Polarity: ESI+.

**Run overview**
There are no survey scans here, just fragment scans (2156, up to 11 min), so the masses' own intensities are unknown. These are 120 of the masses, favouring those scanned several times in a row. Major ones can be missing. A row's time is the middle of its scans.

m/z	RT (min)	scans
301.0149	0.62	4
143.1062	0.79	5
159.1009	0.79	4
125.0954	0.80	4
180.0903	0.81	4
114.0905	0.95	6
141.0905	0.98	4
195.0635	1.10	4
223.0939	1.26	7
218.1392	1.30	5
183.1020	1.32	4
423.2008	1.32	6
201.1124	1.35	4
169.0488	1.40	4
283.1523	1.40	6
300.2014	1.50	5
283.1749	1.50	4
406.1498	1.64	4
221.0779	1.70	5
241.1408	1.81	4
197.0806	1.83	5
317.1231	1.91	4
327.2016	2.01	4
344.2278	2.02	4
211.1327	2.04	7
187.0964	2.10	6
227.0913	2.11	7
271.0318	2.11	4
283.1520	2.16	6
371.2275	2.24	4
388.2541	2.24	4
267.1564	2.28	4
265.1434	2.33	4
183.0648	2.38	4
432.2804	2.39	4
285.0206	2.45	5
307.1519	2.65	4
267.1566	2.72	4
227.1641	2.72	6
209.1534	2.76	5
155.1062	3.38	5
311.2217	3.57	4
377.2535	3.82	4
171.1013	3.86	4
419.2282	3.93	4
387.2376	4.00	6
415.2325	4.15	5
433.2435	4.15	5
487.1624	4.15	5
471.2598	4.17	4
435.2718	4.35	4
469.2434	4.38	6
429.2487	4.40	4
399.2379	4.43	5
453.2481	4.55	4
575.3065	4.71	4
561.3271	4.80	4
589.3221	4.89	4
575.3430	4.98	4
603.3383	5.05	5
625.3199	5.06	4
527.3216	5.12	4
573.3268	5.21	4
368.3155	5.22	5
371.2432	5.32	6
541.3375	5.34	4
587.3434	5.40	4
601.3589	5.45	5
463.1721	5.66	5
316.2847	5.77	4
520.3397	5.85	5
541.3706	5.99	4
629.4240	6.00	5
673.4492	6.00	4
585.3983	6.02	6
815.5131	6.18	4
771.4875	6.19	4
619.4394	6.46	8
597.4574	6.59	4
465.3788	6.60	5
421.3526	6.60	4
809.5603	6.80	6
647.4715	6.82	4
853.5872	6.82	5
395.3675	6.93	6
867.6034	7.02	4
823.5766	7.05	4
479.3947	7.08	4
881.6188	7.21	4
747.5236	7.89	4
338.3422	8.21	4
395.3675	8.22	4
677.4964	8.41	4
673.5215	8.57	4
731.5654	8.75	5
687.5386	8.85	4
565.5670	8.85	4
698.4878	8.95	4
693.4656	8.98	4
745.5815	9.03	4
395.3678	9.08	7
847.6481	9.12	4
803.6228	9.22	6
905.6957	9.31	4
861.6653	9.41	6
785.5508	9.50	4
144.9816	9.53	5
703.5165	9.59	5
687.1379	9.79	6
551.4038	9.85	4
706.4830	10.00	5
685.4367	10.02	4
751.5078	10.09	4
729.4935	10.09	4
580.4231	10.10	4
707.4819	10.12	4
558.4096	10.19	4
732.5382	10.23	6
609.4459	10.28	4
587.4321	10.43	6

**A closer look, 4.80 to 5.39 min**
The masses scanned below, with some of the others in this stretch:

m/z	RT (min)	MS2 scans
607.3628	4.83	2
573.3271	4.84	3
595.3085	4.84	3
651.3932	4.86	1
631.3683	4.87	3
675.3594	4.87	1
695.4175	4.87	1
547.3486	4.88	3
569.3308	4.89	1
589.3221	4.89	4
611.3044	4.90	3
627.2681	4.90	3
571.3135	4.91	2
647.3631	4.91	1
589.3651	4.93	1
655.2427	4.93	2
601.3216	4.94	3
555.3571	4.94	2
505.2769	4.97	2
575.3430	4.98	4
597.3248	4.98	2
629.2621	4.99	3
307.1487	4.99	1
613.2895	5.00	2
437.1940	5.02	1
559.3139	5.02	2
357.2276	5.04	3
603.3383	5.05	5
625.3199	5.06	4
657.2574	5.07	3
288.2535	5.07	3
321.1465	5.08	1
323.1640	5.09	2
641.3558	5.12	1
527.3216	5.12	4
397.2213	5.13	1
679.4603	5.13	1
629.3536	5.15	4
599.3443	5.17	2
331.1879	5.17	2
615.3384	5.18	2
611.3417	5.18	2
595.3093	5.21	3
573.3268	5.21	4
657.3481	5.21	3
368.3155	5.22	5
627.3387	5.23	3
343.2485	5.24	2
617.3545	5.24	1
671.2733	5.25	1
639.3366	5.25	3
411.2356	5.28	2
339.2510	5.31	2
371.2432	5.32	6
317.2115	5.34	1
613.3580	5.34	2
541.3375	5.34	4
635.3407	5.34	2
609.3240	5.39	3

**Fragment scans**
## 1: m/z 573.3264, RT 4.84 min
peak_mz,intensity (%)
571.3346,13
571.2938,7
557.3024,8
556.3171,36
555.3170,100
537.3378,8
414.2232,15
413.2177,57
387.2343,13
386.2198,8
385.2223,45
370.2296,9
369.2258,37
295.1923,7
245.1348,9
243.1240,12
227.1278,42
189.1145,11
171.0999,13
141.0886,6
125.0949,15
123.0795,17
Tentative composition C29H49O11+. This ion alone may not settle the call.
Fragment ions:
  123.0795 = C8H11O+
  125.0949 = C8H13O+
  227.1278 = C12H19O4+
  369.2258 = C20H33O6+
  385.2223 = C20H33O7+
  413.2177 = C21H33O8+
  555.3170 = C29H47O10+ loss of H2O

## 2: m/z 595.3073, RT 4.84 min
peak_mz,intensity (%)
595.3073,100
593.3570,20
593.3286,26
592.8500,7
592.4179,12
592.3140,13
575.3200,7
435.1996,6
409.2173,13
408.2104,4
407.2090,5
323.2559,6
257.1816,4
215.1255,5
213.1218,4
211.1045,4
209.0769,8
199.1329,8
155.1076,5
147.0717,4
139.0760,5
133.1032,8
Tentative composition C29H48NaO11+. This ion alone may not settle the call.

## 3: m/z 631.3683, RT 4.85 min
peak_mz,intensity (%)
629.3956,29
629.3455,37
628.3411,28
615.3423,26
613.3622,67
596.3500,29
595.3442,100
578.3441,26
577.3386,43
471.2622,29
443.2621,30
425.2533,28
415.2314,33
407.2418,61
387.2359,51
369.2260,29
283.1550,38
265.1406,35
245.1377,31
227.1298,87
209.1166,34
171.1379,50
Tentative composition C32H55O12+. This scan alone may not settle the call.

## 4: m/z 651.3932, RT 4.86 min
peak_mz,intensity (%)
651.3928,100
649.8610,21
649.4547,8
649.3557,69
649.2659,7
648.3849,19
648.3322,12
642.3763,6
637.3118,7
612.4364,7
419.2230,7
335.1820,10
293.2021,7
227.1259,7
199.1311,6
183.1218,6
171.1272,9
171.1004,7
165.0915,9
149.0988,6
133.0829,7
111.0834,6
Tentative composition C36H59O8S+. This scan alone may not settle the call.

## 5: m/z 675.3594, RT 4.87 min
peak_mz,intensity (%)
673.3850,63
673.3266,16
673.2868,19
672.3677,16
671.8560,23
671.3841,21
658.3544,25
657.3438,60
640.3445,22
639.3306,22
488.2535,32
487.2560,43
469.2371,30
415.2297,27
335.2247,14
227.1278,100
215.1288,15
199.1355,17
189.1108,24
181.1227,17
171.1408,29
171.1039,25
Tentative composition C33H55O14+. This scan alone may not settle the call.

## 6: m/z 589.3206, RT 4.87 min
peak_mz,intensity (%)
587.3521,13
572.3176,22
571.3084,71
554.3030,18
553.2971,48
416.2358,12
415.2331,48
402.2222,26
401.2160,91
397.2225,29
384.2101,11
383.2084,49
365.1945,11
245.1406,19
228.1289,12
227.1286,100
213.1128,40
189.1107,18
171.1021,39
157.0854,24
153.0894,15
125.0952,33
Composition C29H49O12+; not identified further.
Fragment ions:
  125.0952 = C8H13O+
  157.0854 = C8H13O3+
  189.1107 = C9H17O4+
  365.1945 = C20H29O6+
  397.2225 = C21H33O7+
  401.2160 = C20H33O8+
  415.2331 = C21H35O8+
  553.2971 = C29H45O10+ loss of 2 H2O
  571.3084 = C29H47O11+ loss of H2O
  572.3176 = C29H48O11+•

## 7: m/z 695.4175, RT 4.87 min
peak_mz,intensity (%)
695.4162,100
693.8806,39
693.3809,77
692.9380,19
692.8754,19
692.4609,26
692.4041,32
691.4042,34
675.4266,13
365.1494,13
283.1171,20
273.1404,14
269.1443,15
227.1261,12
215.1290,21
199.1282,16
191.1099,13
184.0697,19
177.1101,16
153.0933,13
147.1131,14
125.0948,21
Formula: undetermined. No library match.

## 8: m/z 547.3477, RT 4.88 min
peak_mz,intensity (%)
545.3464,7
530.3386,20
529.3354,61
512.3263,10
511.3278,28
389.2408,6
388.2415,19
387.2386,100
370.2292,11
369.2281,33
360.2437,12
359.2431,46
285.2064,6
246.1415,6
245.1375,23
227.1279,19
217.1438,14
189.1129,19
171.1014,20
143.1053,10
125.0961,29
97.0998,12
Composition C28H51O10+; not identified further. This scan alone may not settle the call.

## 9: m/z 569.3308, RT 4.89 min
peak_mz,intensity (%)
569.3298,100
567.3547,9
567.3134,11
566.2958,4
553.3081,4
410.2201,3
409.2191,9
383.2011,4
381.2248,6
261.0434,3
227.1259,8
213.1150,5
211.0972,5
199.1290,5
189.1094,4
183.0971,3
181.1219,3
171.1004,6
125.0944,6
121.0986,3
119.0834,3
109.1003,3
Tentative composition C30H49O10+. This scan alone may not settle the call.

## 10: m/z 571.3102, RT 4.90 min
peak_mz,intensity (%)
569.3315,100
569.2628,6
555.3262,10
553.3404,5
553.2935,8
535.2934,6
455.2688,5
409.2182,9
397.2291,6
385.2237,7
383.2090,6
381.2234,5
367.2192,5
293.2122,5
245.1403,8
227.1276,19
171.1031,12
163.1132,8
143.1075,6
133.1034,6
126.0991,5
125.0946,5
Composition C29H47O11+; not identified further. This ion alone may not settle the call. Some main peaks are unassigned, so the spectrum may be mixed.

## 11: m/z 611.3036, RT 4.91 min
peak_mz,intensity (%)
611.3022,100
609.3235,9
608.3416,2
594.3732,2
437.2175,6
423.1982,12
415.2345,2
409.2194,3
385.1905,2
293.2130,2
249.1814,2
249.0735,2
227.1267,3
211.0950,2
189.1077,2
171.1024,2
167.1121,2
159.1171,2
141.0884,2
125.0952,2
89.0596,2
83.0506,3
Tentative composition C29H48NaO12+. This scan alone may not settle the call.

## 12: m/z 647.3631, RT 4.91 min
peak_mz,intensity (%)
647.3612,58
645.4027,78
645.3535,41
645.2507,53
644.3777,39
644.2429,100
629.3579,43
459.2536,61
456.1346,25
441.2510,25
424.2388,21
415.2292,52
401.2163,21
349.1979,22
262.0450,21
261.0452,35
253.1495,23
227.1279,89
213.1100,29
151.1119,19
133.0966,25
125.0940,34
Small ions: 151.1119 C10H15O+, 133.0966 C5H13N2O2+. Formula: undetermined. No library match.

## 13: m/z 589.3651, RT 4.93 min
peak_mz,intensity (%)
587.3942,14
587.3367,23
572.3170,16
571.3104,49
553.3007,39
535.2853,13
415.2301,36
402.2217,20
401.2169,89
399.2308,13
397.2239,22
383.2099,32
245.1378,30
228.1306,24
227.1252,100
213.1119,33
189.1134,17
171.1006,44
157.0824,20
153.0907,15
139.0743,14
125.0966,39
Formula: undetermined. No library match.

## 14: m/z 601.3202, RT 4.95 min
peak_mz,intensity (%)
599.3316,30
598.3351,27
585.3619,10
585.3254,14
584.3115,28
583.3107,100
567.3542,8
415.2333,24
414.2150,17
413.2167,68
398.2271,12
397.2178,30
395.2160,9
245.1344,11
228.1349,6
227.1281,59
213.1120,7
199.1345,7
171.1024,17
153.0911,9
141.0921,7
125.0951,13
Composition C30H49O12+; not identified further. This scan alone may not settle the call.
Fragment ions:
  125.0951 = C8H13O+
  153.0911 = C9H13O2+
  213.1120 = C11H17O4+
  227.1281 = C12H19O4+
  398.2271 = C21H34O7+•
  413.2167 = C21H33O8+
  415.2333 = C21H35O8+
  583.3107 = C30H47O11+ loss of H2O

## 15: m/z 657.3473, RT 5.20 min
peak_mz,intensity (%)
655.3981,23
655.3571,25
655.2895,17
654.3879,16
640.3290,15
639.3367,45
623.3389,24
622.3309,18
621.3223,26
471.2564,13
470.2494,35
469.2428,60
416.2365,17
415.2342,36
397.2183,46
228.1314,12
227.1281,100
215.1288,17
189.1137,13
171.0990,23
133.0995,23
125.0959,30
Mass differences fit H2O to 639.3367. Small ions: 125.0959 C8H13O+. Formula candidates: C38H49N4O4S+ 0.12. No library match.

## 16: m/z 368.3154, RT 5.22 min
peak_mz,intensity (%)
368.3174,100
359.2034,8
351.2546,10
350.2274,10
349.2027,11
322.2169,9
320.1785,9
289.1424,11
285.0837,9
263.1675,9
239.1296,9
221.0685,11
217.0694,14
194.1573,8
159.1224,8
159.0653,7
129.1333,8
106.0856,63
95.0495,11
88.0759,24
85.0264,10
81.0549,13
Small ions: 106.0856 C4H12NO2+, 95.0495 C6H7O+, 88.0759 C4H10NO+. Formula candidates: C22H42NO3+ 0.10. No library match.

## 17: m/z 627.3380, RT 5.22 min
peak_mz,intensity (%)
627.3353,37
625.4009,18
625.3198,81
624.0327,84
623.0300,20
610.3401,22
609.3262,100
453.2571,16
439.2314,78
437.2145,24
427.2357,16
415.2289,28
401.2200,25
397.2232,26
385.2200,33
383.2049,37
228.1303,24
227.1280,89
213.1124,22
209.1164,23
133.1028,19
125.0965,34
Mass differences fit H2O to 609.3262. Small ions: 125.0965 C8H13O+. Formula: undetermined. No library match.

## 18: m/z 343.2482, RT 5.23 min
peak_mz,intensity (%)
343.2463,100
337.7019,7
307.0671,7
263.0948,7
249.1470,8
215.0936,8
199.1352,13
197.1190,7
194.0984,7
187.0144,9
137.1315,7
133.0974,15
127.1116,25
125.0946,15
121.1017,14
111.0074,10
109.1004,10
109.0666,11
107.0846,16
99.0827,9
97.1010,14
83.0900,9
Tentative composition C19H35O5+. This scan alone may not settle the call.

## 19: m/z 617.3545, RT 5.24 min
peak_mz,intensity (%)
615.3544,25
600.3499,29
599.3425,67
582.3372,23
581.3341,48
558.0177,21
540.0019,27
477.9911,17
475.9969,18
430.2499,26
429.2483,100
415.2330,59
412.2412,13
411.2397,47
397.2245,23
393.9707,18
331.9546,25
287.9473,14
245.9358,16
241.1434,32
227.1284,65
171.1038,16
Composition C31H53O12+; not identified further. This scan alone may not settle the call.

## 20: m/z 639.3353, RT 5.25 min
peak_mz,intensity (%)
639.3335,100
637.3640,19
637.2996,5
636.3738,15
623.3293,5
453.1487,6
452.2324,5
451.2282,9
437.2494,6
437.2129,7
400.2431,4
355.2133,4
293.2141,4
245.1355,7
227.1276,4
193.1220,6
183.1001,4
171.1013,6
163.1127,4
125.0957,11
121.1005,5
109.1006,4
Tentative composition C31H52NaO12+. This scan alone may not settle the call.

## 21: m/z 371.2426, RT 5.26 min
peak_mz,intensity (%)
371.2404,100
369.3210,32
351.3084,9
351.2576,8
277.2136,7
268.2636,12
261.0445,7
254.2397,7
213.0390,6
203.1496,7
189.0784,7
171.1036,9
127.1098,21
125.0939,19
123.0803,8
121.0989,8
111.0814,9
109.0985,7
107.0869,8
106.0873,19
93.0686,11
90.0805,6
Tentative composition C20H35O6+. This scan alone may not settle the call.

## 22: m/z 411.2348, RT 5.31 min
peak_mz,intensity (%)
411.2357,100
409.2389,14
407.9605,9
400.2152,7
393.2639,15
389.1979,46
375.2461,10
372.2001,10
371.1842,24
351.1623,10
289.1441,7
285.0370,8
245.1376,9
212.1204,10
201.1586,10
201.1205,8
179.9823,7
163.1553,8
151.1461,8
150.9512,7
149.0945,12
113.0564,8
Small ions: 163.1553 C6H19N4O+. Formula: undetermined. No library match.

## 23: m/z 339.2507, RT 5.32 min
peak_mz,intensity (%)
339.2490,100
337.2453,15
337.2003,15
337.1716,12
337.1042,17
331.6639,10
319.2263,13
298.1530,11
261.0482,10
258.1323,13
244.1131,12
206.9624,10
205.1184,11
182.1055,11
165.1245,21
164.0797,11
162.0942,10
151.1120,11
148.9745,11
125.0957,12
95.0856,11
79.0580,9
Tentatively 9,10-Dihydroxystearic acid, CCCCCCCCC(O)C(O)CCCCCCCC(=O)O or a related isomer (C18H36O4, [M+Na]+).

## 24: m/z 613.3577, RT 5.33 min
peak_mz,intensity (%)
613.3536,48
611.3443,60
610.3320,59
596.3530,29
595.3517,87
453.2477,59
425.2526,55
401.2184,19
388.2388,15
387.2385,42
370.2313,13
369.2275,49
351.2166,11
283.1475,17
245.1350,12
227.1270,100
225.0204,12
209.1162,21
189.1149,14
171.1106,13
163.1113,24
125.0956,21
Small ions: 163.1113 C11H15O+, 125.0956 C8H13O+. Formula: undetermined. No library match.

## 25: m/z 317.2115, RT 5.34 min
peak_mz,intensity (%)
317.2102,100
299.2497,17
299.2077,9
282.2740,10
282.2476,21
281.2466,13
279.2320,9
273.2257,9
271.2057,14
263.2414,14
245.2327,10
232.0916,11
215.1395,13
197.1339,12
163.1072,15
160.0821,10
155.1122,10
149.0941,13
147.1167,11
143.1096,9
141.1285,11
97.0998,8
Tentative composition C20H29O3+.

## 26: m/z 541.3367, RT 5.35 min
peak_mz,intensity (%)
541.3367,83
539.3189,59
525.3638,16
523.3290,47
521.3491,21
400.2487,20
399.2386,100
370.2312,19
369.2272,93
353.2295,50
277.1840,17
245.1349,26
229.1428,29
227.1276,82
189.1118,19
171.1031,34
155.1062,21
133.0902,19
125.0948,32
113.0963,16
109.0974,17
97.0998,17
Small ions: 155.1062 C9H15O2+, 113.0963 C7H13O+. Formula: undetermined. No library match.

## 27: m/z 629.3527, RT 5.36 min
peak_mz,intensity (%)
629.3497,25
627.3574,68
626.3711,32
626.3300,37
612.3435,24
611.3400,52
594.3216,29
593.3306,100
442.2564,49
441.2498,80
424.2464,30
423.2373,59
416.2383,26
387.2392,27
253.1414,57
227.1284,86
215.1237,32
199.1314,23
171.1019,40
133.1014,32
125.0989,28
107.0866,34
Mass differences fit H2O to 611.3400, 2 H2O to 593.3306. Small ions: 133.1014 C10H13+. Formula: undetermined. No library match.

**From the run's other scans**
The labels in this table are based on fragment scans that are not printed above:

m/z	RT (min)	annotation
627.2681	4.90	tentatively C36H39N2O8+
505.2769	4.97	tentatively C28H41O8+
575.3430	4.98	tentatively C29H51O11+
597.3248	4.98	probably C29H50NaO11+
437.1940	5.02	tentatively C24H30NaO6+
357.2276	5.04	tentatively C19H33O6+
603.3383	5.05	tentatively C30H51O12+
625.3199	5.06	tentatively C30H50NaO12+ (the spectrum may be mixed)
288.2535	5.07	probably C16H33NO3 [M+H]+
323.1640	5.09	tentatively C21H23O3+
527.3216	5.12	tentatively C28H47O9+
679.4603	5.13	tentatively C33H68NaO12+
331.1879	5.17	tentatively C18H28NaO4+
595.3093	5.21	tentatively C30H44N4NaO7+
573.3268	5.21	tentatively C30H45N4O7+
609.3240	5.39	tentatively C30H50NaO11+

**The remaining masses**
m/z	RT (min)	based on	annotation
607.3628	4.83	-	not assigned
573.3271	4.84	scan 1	tentatively C29H49O11+
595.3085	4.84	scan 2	tentatively C29H48NaO11+
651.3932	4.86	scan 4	tentatively C36H59O8S+
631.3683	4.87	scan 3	tentatively C32H55O12+
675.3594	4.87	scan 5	tentatively C33H55O14+
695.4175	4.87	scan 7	not assigned
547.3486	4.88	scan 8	probably C28H51O10+
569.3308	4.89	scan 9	tentatively C30H49O10+
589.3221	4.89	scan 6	C29H49O12+
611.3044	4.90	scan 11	tentatively C29H48NaO12+
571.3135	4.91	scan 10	probably C29H47O11+ (the spectrum may be mixed)
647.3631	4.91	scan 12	not assigned
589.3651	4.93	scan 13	not assigned
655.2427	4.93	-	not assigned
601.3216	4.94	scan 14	probably C30H49O12+
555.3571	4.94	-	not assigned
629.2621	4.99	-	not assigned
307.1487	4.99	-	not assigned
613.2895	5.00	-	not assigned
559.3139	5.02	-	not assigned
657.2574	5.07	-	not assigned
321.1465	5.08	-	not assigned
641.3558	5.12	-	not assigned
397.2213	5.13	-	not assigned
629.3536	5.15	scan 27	not assigned
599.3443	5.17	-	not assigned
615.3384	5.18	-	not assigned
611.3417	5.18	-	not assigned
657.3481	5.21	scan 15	not assigned
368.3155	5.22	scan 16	not assigned
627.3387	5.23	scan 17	not assigned
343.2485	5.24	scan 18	tentatively C19H35O5+
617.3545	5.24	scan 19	probably C31H53O12+
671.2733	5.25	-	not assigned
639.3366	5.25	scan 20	tentatively C31H52NaO12+
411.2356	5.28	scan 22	not assigned
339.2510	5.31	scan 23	tentatively 9,10-Dihydroxystearic acid or an isomer, C18H36O4 [M+Na]+
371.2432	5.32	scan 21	tentatively C20H35O6+
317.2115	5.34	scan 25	tentatively C20H29O3+
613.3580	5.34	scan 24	not assigned
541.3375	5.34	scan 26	not assigned
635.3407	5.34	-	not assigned